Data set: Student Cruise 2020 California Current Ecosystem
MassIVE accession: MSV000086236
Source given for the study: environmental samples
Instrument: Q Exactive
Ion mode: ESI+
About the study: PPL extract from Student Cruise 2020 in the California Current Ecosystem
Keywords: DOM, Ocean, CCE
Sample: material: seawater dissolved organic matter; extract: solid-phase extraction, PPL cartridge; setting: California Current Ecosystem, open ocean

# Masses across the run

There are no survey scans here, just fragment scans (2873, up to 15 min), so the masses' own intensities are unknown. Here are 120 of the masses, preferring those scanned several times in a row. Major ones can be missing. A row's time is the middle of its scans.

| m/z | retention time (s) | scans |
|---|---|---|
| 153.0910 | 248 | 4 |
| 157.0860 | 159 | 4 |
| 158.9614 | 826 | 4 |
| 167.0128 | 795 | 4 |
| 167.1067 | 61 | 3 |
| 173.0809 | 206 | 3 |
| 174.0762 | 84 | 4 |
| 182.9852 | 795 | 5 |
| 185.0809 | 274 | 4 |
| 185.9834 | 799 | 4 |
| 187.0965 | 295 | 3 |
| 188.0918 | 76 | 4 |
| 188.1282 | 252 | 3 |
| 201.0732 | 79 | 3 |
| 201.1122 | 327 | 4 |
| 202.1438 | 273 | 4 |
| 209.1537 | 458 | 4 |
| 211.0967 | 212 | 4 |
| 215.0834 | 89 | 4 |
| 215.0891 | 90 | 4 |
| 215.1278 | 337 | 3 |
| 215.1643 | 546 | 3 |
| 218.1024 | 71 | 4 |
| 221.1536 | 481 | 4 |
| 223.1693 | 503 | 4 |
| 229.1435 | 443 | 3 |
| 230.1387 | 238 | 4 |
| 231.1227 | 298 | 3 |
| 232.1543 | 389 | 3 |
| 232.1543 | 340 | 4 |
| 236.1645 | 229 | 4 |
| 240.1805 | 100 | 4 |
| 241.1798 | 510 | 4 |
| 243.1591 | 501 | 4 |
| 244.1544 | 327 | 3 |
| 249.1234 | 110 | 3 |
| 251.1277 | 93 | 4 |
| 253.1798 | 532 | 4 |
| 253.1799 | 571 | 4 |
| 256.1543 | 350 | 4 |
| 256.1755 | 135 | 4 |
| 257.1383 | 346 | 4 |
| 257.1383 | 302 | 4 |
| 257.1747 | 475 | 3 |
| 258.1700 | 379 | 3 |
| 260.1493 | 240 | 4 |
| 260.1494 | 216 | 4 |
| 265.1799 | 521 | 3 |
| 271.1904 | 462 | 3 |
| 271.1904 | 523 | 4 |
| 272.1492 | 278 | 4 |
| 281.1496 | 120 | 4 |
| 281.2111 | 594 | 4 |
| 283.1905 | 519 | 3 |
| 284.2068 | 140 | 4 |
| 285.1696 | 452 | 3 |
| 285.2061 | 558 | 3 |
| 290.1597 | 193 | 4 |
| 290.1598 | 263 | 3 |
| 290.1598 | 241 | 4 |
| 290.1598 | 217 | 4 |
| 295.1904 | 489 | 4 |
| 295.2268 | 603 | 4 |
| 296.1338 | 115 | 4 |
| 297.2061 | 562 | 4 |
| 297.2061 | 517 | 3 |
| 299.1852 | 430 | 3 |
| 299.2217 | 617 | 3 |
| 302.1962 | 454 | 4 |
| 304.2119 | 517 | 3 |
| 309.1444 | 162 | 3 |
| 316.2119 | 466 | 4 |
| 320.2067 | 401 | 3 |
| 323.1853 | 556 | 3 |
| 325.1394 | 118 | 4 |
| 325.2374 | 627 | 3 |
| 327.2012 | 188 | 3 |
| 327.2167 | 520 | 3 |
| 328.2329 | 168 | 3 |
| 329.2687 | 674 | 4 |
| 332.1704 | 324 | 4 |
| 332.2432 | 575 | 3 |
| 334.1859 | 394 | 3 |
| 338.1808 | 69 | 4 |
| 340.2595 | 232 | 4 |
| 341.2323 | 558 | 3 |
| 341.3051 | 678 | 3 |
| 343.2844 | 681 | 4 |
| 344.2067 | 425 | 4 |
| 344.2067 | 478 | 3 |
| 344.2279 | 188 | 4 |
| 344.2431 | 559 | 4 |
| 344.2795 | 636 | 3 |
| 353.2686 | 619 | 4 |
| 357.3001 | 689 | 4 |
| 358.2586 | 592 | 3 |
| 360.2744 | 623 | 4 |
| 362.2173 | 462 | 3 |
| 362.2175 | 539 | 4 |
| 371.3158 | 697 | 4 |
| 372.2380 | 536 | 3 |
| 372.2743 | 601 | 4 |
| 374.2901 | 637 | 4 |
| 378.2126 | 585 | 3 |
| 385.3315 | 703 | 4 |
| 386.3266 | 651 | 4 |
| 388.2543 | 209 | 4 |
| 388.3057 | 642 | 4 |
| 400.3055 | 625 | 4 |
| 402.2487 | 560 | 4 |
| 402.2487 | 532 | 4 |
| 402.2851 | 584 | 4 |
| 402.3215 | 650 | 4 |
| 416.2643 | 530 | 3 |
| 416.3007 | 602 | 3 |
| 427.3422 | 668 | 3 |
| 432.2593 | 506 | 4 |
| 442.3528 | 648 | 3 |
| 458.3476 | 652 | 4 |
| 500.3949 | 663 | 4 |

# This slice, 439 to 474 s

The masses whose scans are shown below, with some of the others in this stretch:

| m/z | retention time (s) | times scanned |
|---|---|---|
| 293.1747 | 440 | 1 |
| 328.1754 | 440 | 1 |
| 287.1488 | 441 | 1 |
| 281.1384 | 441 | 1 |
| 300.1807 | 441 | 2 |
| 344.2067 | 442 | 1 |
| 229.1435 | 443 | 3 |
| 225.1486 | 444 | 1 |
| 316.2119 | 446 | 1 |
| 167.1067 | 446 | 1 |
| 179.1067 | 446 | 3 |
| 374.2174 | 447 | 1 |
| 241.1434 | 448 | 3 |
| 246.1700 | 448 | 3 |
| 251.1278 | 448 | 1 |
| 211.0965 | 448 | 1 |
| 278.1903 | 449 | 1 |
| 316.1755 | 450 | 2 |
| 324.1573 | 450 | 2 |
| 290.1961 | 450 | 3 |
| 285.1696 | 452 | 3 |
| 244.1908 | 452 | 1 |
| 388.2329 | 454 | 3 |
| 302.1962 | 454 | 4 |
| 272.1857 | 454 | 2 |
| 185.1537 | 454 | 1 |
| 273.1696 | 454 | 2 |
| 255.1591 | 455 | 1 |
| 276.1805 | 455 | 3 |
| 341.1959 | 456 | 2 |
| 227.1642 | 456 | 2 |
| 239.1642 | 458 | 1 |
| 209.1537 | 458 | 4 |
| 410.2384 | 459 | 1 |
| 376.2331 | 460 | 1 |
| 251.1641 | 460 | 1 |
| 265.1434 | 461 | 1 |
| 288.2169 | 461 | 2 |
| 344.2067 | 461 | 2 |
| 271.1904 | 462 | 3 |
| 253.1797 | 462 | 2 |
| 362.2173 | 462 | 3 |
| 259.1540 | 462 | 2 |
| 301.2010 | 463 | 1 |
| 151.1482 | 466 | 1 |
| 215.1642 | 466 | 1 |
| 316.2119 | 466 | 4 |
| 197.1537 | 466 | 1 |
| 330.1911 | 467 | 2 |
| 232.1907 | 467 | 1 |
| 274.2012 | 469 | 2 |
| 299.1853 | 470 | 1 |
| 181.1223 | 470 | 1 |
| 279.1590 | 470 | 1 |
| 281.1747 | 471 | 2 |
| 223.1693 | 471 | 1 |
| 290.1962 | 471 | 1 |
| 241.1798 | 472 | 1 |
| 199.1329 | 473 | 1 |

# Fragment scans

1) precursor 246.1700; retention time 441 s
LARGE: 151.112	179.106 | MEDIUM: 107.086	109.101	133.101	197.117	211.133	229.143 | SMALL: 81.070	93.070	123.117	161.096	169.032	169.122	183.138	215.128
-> Likely formula C12H20O4 ([M+NH4]+, ion C12H24NO4+). (p = 0.98).
Peak assignments:
- 229.143 = C12H21O4+ (NH3 lost)
- 215.128 = C11H19O4+ (CH5N lost)
- 211.133 = C12H19O3+ (H2O + NH3 lost)
- 197.117 = C11H17O3+
- 179.106 = C11H15O2+
- 169.122 = C10H17O2+ (C2H7NO2 lost)
- 151.112 = C10H15O+
- 109.101 = C8H13+
- 107.086 = C8H11+

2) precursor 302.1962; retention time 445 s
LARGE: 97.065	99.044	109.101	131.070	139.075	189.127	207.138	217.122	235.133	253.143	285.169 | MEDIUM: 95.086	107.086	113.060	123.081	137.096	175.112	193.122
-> Likely formula C15H24O5 ([M+NH4]+, ion C15H28NO5+). (p = 0.99).
Peak assignments:
- 253.143 = C14H21O4+
- 235.133 = C14H19O3+
- 217.122 = C14H17O2+
- 207.138 = C13H19O2+
- 193.122 = C12H17O2+
- 189.127 = C13H17O+
- 175.112 = C12H15O+
- 139.075 = C8H11O2+
- 131.070 = C6H11O3+
- 113.060 = C6H9O2+
- 109.101 = C8H13+
- 107.086 = C8H11+
- 99.044 = C5H7O2+
- 97.065 = C6H9O+
- 95.086 = C7H11+

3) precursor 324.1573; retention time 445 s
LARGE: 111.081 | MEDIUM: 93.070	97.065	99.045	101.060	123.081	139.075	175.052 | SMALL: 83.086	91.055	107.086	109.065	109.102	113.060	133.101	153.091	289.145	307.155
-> Small ions: 113.060 C6H9O2+, 111.081 C7H11O+, 109.102 C8H13+, 107.086 C8H11+, 101.060 C5H9O2+, 99.045 C5H7O2+, 97.065 C6H9O+, 93.070 C7H9+, 83.086 C6H11+.

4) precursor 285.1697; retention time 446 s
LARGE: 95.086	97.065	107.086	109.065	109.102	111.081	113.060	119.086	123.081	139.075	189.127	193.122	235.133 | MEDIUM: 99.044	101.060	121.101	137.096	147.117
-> Elutes with scan 2, and together they fit one molecule, C15H24O5, as [M+NH4]+ there and [M+H]+ here. So this ion is probably C15H25O5+.
Peak assignments:
- 235.133 = C14H19O3+
- 193.122 = C12H17O2+ (C3H8O3 lost)
- 189.127 = C13H17O+
- 147.117 = C11H15+
- 139.075 = C8H11O2+
- 119.086 = C9H11+
- 113.060 = C6H9O2+
- 111.081 = C7H11O+
- 109.102 = C8H13+
- 109.065 = C7H9O+
- 107.086 = C8H11+
- 101.060 = C5H9O2+
- 99.044 = C5H7O2+
- 97.065 = C6H9O+
- 95.086 = C7H11+

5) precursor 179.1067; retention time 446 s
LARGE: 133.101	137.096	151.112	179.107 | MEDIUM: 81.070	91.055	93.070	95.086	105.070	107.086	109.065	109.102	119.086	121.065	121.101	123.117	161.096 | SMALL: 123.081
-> Ion formula C11H15O2+; adduct and structure open. (p = 1.00).
Peak assignments:
- 179.107 = precursor
- 161.096 = C11H13O+ (H2O lost)
- 151.112 = C10H15O+ (CO lost)
- 121.065 = C8H9O+ (C3H6O lost)
- 119.086 = C9H11+ (C2H4O2 lost)
- 109.102 = C8H13+ (C3H2O2 lost)
- 109.065 = C7H9O+ (C4H6O lost)
- 107.086 = C8H11+ (C3H4O2 lost)
- 105.070 = C8H9+ (C3H6O2 lost)
- 95.086 = C7H11+ (C4H4O2 lost)
- 93.070 = C7H9+ (C4H6O2 lost)
- 91.055 = C7H7+ (C4H8O2 lost)
- 81.070 = C6H9+ (C5H6O2 lost)

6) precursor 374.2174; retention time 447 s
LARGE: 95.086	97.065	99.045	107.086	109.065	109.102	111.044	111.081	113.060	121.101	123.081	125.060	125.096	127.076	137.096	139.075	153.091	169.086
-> Likely formula C18H28O7 ([M+NH4]+, ion C18H32NO7+). (p = 0.72).
Peak assignments:
- 169.086 = C9H13O3+
- 153.091 = C9H13O2+
- 139.075 = C8H11O2+
- 127.076 = C7H11O2+
- 125.060 = C7H9O2+
- 113.060 = C6H9O2+
- 111.081 = C7H11O+
- 111.044 = C6H7O2+
- 109.102 = C8H13+
- 109.065 = C7H9O+
- 107.086 = C8H11+
- 99.045 = C5H7O2+
- 97.065 = C6H9O+
- 95.086 = C7H11+

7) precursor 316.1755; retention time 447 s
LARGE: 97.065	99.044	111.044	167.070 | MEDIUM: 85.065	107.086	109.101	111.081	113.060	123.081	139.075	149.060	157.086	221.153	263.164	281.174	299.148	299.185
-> Likely formula C15H22O6 ([M+NH4]+, ion C15H26NO6+). (p = 0.94).
Peak assignments:
- 221.153 = C14H21O2+ (CH5NO4 lost)
- 167.070 = C9H11O3+
- 157.086 = C8H13O3+
- 149.060 = C9H9O2+
- 139.075 = C8H11O2+
- 113.060 = C6H9O2+
- 111.081 = C7H11O+
- 111.044 = C6H7O2+
- 109.101 = C8H13+
- 107.086 = C8H11+
- 99.044 = C5H7O2+
- 97.065 = C6H9O+
- 85.065 = C5H9O+

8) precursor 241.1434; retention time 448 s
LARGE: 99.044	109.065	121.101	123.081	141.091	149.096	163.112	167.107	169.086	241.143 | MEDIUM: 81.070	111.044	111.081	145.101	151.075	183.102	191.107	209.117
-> Ion formula C13H21O4+; adduct and structure open. (p = 1.00).
Peak assignments:
- 241.143 = precursor
- 209.117 = C12H17O3+ (CH4O lost)
- 191.107 = C12H15O2+
- 183.102 = C10H15O3+ (C3H6O lost)
- 169.086 = C9H13O3+ (C4H8O lost)
- 167.107 = C10H15O2+ (C3H6O2 lost)
- 163.112 = C11H15O+ (C2H6O3 lost)
- 151.075 = C9H11O2+ (C4H10O2 lost)
- 149.096 = C10H13O+ (C3H8O3 lost)
- 145.101 = C11H13+
- 141.091 = C8H13O2+
- 111.081 = C7H11O+
- 111.044 = C6H7O2+
- 109.065 = C7H9O+
- 99.044 = C5H7O2+
- 81.070 = C6H9+

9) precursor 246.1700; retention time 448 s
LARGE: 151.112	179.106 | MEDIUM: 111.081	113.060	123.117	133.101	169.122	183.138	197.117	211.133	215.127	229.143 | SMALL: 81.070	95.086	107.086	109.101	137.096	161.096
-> Likely formula C12H20O4 ([M+NH4]+, ion C12H24NO4+). (p = 0.97).
Peak assignments:
- 211.133 = C12H19O3+ (H2O + NH3 lost)
- 197.117 = C11H17O3+
- 183.138 = C11H19O2+ (CH5NO2 lost)
- 179.106 = C11H15O2+
- 169.122 = C10H17O2+ (C2H7NO2 lost)
- 161.096 = C11H13O+
- 151.112 = C10H15O+
- 113.060 = C6H9O2+
- 111.081 = C7H11O+
- 109.101 = C8H13+

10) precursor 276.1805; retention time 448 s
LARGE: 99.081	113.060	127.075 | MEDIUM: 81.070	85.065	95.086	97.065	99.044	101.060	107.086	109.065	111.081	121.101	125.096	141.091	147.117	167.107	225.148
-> Likely formula C13H22O5 ([M+NH4]+, ion C13H26NO5+). (p = 0.96).
Peak assignments:
- 167.107 = C10H15O2+
- 147.117 = C11H15+
- 141.091 = C8H13O2+
- 127.075 = C7H11O2+
- 113.060 = C6H9O2+
- 111.081 = C7H11O+
- 109.065 = C7H9O+
- 107.086 = C8H11+
- 101.060 = C5H9O2+
- 99.081 = C6H11O+
- 99.044 = C5H7O2+
- 97.065 = C6H9O+
- 95.086 = C7H11+
- 85.065 = C5H9O+
- 81.070 = C6H9+

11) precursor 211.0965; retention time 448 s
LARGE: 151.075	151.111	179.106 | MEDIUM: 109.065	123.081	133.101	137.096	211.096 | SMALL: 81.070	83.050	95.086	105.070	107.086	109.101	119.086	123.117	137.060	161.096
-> Best ion formula, uncertain: C11H15O4+. This spectrum alone may not be enough to confirm it. (p = 0.71).
Peak assignments:
- 211.096 = precursor
- 151.075 = C9H11O2+ (C2H4O2 lost)
- 137.060 = C8H9O2+ (C3H6O2 lost)
- 119.086 = C9H11+ (C2H4O4 lost)
- 109.101 = C8H13+
- 109.065 = C7H9O+
- 107.086 = C8H11+
- 105.070 = C8H9+
- 95.086 = C7H11+
- 81.070 = C6H9+

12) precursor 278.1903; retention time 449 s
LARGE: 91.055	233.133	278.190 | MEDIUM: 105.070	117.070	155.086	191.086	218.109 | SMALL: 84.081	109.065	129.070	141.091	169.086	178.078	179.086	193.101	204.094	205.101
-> Level 2: Amitriptyline | C20H23N | [M+H]+ | CN(C)CCC=C1c2ccccc2CCc2ccccc21 No standard was run, so an isomer is possible. Class: Benzenoids > Dibenzocycloheptenes.
Peak assignments:
- 278.190 = precursor
- 233.133 = C18H17+ (C2H7N lost)
- 218.109 = C17H14+•
- 205.101 = C16H13+ (*C=C1c2ccccc2CCc2ccccc21)
- 193.101 = C15H13+ (C5H11N lost)
- 191.086 = C15H11+ (C5H13N lost)
- 179.086 = C14H11+ (C6H13N lost)
- 155.086 = C12H11+
- 129.070 = C10H9+
- 117.070 = C9H9+
- 105.070 = C8H9+
- 91.055 = C7H7+ benzyl/tropylium
- 84.081 = C5H10N+

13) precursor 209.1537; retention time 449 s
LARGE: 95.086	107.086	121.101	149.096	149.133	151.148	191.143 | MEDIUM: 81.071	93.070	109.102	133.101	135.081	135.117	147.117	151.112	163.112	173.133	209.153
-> Ion formula C13H21O2+; adduct and structure open. (p = 1.00).
Peak assignments:
- 209.153 = precursor
- 191.143 = C13H19O+ (H2O lost)
- 173.133 = C13H17+ (2 H2O lost)
- 163.112 = C11H15O+ (C2H6O lost)
- 151.148 = C11H19+ (C2H2O2 lost)
- 151.112 = C10H15O+ (C3H6O lost)
- 149.133 = C11H17+ (C2H4O2 lost)
- 149.096 = C10H13O+ (C3H8O lost)
- 147.117 = C11H15+ (C2H6O2 lost)
- 109.102 = C8H13+
- 107.086 = C8H11+
- 95.086 = C7H11+
- 93.070 = C7H9+
- 81.071 = C6H9+

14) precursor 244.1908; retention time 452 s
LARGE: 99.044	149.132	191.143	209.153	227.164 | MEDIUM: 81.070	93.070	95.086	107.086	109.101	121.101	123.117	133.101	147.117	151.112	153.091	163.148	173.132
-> Likely formula C13H22O3 ([M+NH4]+, ion C13H26NO3+). (p = 0.98).
Peak assignments:
- 209.153 = C13H21O2+ (H2O + NH3 lost)
- 191.143 = C13H19O+ (2 H2O + NH3 lost)
- 173.132 = C13H17+
- 163.148 = C12H19+
- 151.112 = C10H15O+
- 149.132 = C11H17+
- 147.117 = C11H15+
- 109.101 = C8H13+
- 107.086 = C8H11+
- 99.044 = C5H7O2+
- 95.086 = C7H11+
- 93.070 = C7H9+
- 81.070 = C6H9+

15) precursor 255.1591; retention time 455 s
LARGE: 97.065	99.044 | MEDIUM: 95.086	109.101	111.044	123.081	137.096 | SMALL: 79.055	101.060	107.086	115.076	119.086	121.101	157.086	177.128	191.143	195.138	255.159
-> Ion formula C14H23O4+; adduct and structure open. (p = 0.99).
Peak assignments:
- 255.159 = precursor
- 195.138 = C12H19O2+ (C2H4O2 lost)
- 191.143 = C13H19O+ (CH2O2 + H2O lost)
- 177.128 = C12H17O+ (C2H6O3 lost)
- 157.086 = C8H13O3+ (C6H10O lost)
- 119.086 = C9H11+
- 115.076 = C6H11O2+
- 111.044 = C6H7O2+
- 109.101 = C8H13+
- 107.086 = C8H11+
- 101.060 = C5H9O2+
- 99.044 = C5H7O2+
- 97.065 = C6H9O+
- 95.086 = C7H11+
- 79.055 = C6H7+

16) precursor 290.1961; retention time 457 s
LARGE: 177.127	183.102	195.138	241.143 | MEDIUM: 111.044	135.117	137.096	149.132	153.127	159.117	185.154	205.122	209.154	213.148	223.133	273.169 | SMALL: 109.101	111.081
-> Likely formula C14H24O5 ([M+NH4]+, ion C14H28NO5+). (p = 0.97).
Peak assignments:
- 241.143 = C13H21O4+
- 223.133 = C13H19O3+
- 213.148 = C12H21O3+ (C2H7NO2 lost)
- 209.154 = C13H21O2+
- 205.122 = C13H17O2+
- 195.138 = C12H19O2+
- 185.154 = C11H21O2+
- 177.127 = C12H17O+
- 159.117 = C12H15+
- 153.127 = C10H17O+
- 149.132 = C11H17+
- 111.081 = C7H11O+
- 111.044 = C6H7O2+
- 109.101 = C8H13+

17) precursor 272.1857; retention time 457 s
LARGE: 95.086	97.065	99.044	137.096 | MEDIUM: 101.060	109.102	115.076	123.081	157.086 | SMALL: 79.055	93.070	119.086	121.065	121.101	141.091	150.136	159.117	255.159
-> Ion formula C14H26NO4+; adduct and structure open. (p = 1.00).
Peak assignments:
- 255.159 = C14H23O4+ (NH3 lost)
- 157.086 = C8H13O3+
- 115.076 = C6H11O2+
- 109.102 = C8H13+
- 101.060 = C5H9O2+
- 99.044 = C5H7O2+
- 97.065 = C6H9O+
- 95.086 = C7H11+
- 79.055 = C6H7+

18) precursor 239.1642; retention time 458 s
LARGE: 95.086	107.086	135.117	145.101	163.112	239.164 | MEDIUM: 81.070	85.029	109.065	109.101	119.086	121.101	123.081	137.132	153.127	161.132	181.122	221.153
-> Ion formula C14H23O3+; adduct and structure open. (p = 0.99).
Peak assignments:
- 239.164 = precursor
- 221.153 = C14H21O2+ (H2O lost)
- 181.122 = C11H17O2+ (C3H6O lost)
- 163.112 = C11H15O+ (C3H8O2 lost)
- 161.132 = C12H17+ (C2H6O3 lost)
- 153.127 = C10H17O+ (C4H6O2 lost)
- 145.101 = C11H13+
- 137.132 = C10H17+
- 119.086 = C9H11+
- 109.101 = C8H13+
- 109.065 = C7H9O+
- 107.086 = C8H11+
- 95.086 = C7H11+
- 85.029 = C4H5O2+
- 81.070 = C6H9+

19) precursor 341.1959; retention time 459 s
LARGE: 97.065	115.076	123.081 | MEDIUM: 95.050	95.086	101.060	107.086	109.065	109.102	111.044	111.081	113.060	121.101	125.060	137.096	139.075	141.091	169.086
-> Best ion formula, uncertain: C18H29O6+. (p = 0.80).
Peak assignments:
- 169.086 = C9H13O3+
- 141.091 = C8H13O2+
- 139.075 = C8H11O2+
- 125.060 = C7H9O2+
- 115.076 = C6H11O2+
- 113.060 = C6H9O2+
- 111.081 = C7H11O+
- 111.044 = C6H7O2+
- 109.102 = C8H13+
- 109.065 = C7H9O+
- 107.086 = C8H11+
- 101.060 = C5H9O2+
- 97.065 = C6H9O+
- 95.086 = C7H11+
- 95.050 = C6H7O+

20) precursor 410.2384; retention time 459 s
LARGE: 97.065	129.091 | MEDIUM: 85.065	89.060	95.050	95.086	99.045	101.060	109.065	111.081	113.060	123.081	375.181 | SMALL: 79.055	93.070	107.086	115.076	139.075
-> Likely formula C18H32O9 ([M+NH4]+, ion C18H36NO9+). (p = 0.99).
Peak assignments:
- 139.075 = C8H11O2+
- 129.091 = C7H13O2+
- 115.076 = C6H11O2+
- 113.060 = C6H9O2+
- 111.081 = C7H11O+
- 109.065 = C7H9O+
- 107.086 = C8H11+
- 101.060 = C5H9O2+
- 99.045 = C5H7O2+
- 97.065 = C6H9O+
- 95.086 = C7H11+
- 95.050 = C6H7O+
- 93.070 = C7H9+
- 89.060 = C4H9O2+
- 85.065 = C5H9O+
- 79.055 = C6H7+

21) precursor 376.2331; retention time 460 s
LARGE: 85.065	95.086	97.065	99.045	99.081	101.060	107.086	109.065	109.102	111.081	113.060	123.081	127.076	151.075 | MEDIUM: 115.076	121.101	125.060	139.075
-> Likely formula C18H30O7 ([M+NH4]+, ion C18H34NO7+). (p = 0.90).
Peak assignments:
- 151.075 = C9H11O2+
- 139.075 = C8H11O2+
- 127.076 = C7H11O2+
- 125.060 = C7H9O2+
- 115.076 = C6H11O2+
- 113.060 = C6H9O2+
- 111.081 = C7H11O+
- 109.102 = C8H13+
- 109.065 = C7H9O+
- 107.086 = C8H11+
- 101.060 = C5H9O2+
- 99.081 = C6H11O+
- 99.045 = C5H7O2+
- 97.065 = C6H9O+
- 95.086 = C7H11+
- 85.065 = C5H9O+

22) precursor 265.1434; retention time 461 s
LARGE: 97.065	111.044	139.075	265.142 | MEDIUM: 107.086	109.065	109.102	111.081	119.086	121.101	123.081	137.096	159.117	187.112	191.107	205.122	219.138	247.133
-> Ion formula C15H21O4+; adduct and structure open. (p = 1.00).
Peak assignments:
- 265.142 = precursor
- 219.138 = C14H19O2+ (CH2O2 lost)
- 205.122 = C13H17O2+ (C2H4O2 lost)
- 191.107 = C12H15O2+ (C3H6O2 lost)
- 187.112 = C13H15O+ (C2H6O3 lost)
- 159.117 = C12H15+
- 139.075 = C8H11O2+
- 119.086 = C9H11+
- 111.081 = C7H11O+
- 111.044 = C6H7O2+
- 109.102 = C8H13+
- 109.065 = C7H9O+
- 107.086 = C8H11+
- 97.065 = C6H9O+

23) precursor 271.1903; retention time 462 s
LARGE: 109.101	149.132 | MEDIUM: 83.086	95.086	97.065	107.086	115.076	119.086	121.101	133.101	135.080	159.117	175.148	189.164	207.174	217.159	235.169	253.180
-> Ion formula C15H27O4+; adduct and structure open. (p = 1.00).
Peak assignments:
- 253.180 = C15H25O3+ (H2O lost)
- 235.169 = C15H23O2+ (2 H2O lost)
- 217.159 = C15H21O+ (3 H2O lost)
- 207.174 = C14H23O+ (CH2O2 + H2O lost)
- 189.164 = C14H21+
- 175.148 = C13H19+
- 159.117 = C12H15+
- 149.132 = C11H17+
- 119.086 = C9H11+
- 115.076 = C6H11O2+
- 109.101 = C8H13+
- 107.086 = C8H11+
- 97.065 = C6H9O+
- 95.086 = C7H11+
- 83.086 = C6H11+

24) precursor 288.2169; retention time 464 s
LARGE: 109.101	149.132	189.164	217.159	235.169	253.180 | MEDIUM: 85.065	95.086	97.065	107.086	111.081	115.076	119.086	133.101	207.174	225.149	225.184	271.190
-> Likely formula C15H26O4 ([M+NH4]+, ion C15H30NO4+). (p = 0.97).
Peak assignments:
- 253.180 = C15H25O3+ (H2O + NH3 lost)
- 235.169 = C15H23O2+ (2 H2O + NH3 lost)
- 225.149 = C13H21O3+
- 217.159 = C15H21O+
- 207.174 = C14H23O+
- 189.164 = C14H21+
- 149.132 = C11H17+
- 119.086 = C9H11+
- 115.076 = C6H11O2+
- 111.081 = C7H11O+
- 109.101 = C8H13+
- 107.086 = C8H11+
- 97.065 = C6H9O+
- 95.086 = C7H11+
- 85.065 = C5H9O+

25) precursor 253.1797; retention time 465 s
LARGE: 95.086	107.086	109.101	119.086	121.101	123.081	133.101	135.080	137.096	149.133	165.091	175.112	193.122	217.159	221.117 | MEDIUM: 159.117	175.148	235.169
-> Elutes with scan 24, and the two masses fit one molecule, C15H26O4, as [M+NH4]+ there and [M+H-H2O]+ here. That would make the ion C15H25O3+.
Peak assignments:
- 235.169 = C15H23O2+ (H2O lost)
- 217.159 = C15H21O+ (2 H2O lost)
- 193.122 = C12H17O2+ (C3H8O lost)
- 175.148 = C13H19+ (C2H6O3 lost)
- 175.112 = C12H15O+
- 165.091 = C10H13O2+ (C5H12O lost)
- 159.117 = C12H15+
- 149.133 = C11H17+
- 119.086 = C9H11+
- 109.101 = C8H13+
- 107.086 = C8H11+
- 95.086 = C7H11+

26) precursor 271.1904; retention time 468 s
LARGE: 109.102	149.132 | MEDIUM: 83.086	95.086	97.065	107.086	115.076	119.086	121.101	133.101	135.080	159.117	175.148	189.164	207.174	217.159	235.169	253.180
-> Elutes with scan 24, and the two masses fit one molecule, C15H26O4, as [M+NH4]+ there and [M+H]+ here. The ion is then C15H27O4+.
Peak assignments:
- 253.180 = C15H25O3+ (H2O lost)
- 235.169 = C15H23O2+ (2 H2O lost)
- 217.159 = C15H21O+ (3 H2O lost)
- 207.174 = C14H23O+ (CH2O2 + H2O lost)
- 189.164 = C14H21+
- 175.148 = C13H19+
- 159.117 = C12H15+
- 149.132 = C11H17+
- 119.086 = C9H11+
- 115.076 = C6H11O2+
- 109.102 = C8H13+
- 107.086 = C8H11+
- 97.065 = C6H9O+
- 95.086 = C7H11+
- 83.086 = C6H11+

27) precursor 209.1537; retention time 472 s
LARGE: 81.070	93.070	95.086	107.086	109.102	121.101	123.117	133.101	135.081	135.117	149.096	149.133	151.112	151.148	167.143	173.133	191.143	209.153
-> Ion formula C13H21O2+; adduct and structure open. (p = 1.00).
Peak assignments:
- 209.153 = precursor
- 191.143 = C13H19O+ (H2O lost)
- 173.133 = C13H17+ (2 H2O lost)
- 167.143 = C11H19O+ (C2H2O lost)
- 151.148 = C11H19+ (C2H2O2 lost)
- 151.112 = C10H15O+ (C3H6O lost)
- 149.133 = C11H17+ (C2H4O2 lost)
- 149.096 = C10H13O+ (C3H8O lost)
- 109.102 = C8H13+
- 107.086 = C8H11+
- 95.086 = C7H11+
- 93.070 = C7H9+
- 81.070 = C6H9+

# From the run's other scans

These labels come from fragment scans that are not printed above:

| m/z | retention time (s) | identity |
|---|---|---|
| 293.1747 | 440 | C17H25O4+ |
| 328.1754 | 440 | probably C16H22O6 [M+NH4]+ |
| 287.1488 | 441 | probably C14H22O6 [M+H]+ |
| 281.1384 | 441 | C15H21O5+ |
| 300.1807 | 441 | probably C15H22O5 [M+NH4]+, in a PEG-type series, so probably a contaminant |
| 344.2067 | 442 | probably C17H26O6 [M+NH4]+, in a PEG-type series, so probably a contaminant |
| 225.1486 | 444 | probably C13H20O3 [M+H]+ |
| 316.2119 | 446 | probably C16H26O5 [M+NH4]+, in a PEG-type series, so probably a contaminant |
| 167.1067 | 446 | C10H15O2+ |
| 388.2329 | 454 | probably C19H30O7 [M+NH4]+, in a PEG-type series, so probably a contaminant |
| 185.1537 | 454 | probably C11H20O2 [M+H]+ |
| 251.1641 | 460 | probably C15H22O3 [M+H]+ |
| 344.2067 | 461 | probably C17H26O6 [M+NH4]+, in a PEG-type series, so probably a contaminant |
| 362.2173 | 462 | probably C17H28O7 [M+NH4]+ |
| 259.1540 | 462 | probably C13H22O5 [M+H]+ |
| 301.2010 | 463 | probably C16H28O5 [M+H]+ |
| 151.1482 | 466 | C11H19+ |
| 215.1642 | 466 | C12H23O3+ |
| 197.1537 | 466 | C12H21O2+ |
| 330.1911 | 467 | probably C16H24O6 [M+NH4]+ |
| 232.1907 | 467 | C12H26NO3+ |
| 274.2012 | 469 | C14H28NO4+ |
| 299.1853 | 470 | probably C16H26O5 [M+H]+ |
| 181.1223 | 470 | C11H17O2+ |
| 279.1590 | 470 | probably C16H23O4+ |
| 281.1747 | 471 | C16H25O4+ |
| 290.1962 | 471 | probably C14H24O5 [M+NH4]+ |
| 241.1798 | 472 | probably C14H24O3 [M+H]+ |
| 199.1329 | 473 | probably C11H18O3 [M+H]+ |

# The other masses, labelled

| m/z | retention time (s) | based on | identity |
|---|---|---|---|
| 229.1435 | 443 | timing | probably [M+H]+ of the molecule that gives 246.1700 (C12H20O4) |
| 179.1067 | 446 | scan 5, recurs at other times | C11H15O2+ (perhaps background, or a peak's tail) |
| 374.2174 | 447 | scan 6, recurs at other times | probably C18H28O7 [M+NH4]+ (perhaps background, or a peak's tail) |
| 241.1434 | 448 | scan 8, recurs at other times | C13H21O4+ (perhaps background, or a peak's tail) |
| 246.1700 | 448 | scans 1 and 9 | probably C12H20O4 [M+NH4]+ |
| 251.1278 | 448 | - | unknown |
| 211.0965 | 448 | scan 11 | tentatively C11H15O4+ |
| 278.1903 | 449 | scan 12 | putatively Amitriptyline, C20H23N [M+H]+ |
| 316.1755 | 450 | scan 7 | probably C15H22O6 [M+NH4]+ |
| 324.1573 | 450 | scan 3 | unknown |
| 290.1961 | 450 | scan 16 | probably C14H24O5 [M+NH4]+ |
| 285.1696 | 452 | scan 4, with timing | probably [M+H]+ of the molecule that gives 302.1962 (C15H24O5) |
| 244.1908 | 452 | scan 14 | probably C13H22O3 [M+NH4]+ |
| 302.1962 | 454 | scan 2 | probably C15H24O5 [M+NH4]+ |
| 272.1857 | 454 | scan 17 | C14H26NO4+, in a PEG-type series, so probably a contaminant |
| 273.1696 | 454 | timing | probably [M+H]+ of the molecule that gives 290.1961 (C14H24O5) |
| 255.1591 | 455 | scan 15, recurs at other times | C14H23O4+ (perhaps background, or a peak's tail) |
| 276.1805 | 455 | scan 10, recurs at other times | probably C13H22O5 [M+NH4]+ (perhaps background, or a peak's tail) |
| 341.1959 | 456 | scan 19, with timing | probably [M+H-H2O]+ of the molecule that gives 376.2331 (C18H30O7) |
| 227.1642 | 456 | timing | probably [M+H]+ of the molecule that gives 244.1908 (C13H22O3) |
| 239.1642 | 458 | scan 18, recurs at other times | C14H23O3+ (perhaps background, or a peak's tail) |
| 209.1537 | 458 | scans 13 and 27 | C13H21O2+ |
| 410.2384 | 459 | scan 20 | probably C18H32O9 [M+NH4]+ |
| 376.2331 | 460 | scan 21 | probably C18H30O7 [M+NH4]+ |
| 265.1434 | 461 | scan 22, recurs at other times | C15H21O4+ (perhaps background, or a peak's tail) |
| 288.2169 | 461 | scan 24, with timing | probably [M+NH4]+ of the molecule that gives 271.1904 (C15H26O4) |
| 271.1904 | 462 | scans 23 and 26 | probably C15H26O4 [M+H]+ |
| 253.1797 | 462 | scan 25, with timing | probably [M+H-H2O]+ of the molecule that gives 271.1904 (C15H26O4) |
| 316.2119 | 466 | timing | probably [M+NH4]+ of the molecule that gives 299.1853 (C16H26O5) |
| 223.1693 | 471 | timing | probably [M+H-H2O]+ of the molecule that gives 241.1798 (C14H24O3) |

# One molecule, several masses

- At 448 s, 2 masses probably come from one molecule, C12H20O4: 246.1700 [M+NH4]+ and 229.1435 [M+H]+.
- At 450 s, 2 masses probably come from one molecule, C14H24O5: 290.1961 [M+NH4]+ and 273.1696 [M+H]+.
- At 452 s, 2 masses probably come from one molecule, C13H22O3: 244.1908 [M+NH4]+ and 227.1642 [M+H]+.
- At 454 s, 2 masses probably come from one molecule, C15H24O5: 302.1962 [M+NH4]+ and 285.1696 [M+H]+.
- At 460 s, 2 masses probably come from one molecule, C18H30O7: 376.2331 [M+NH4]+ and 341.1959 [M+H-H2O]+.
- At 462 s, 3 masses probably come from one molecule, C15H26O4: 271.1904 [M+H]+, 288.2169 [M+NH4]+ and 253.1797 [M+H-H2O]+.
- At 470 s, 2 masses probably come from one molecule, C16H26O5: 299.1853 [M+H]+ and 316.2119 [M+NH4]+.
- At 472 s, 2 masses probably come from one molecule, C14H24O3: 241.1798 [M+H]+ and 223.1693 [M+H-H2O]+.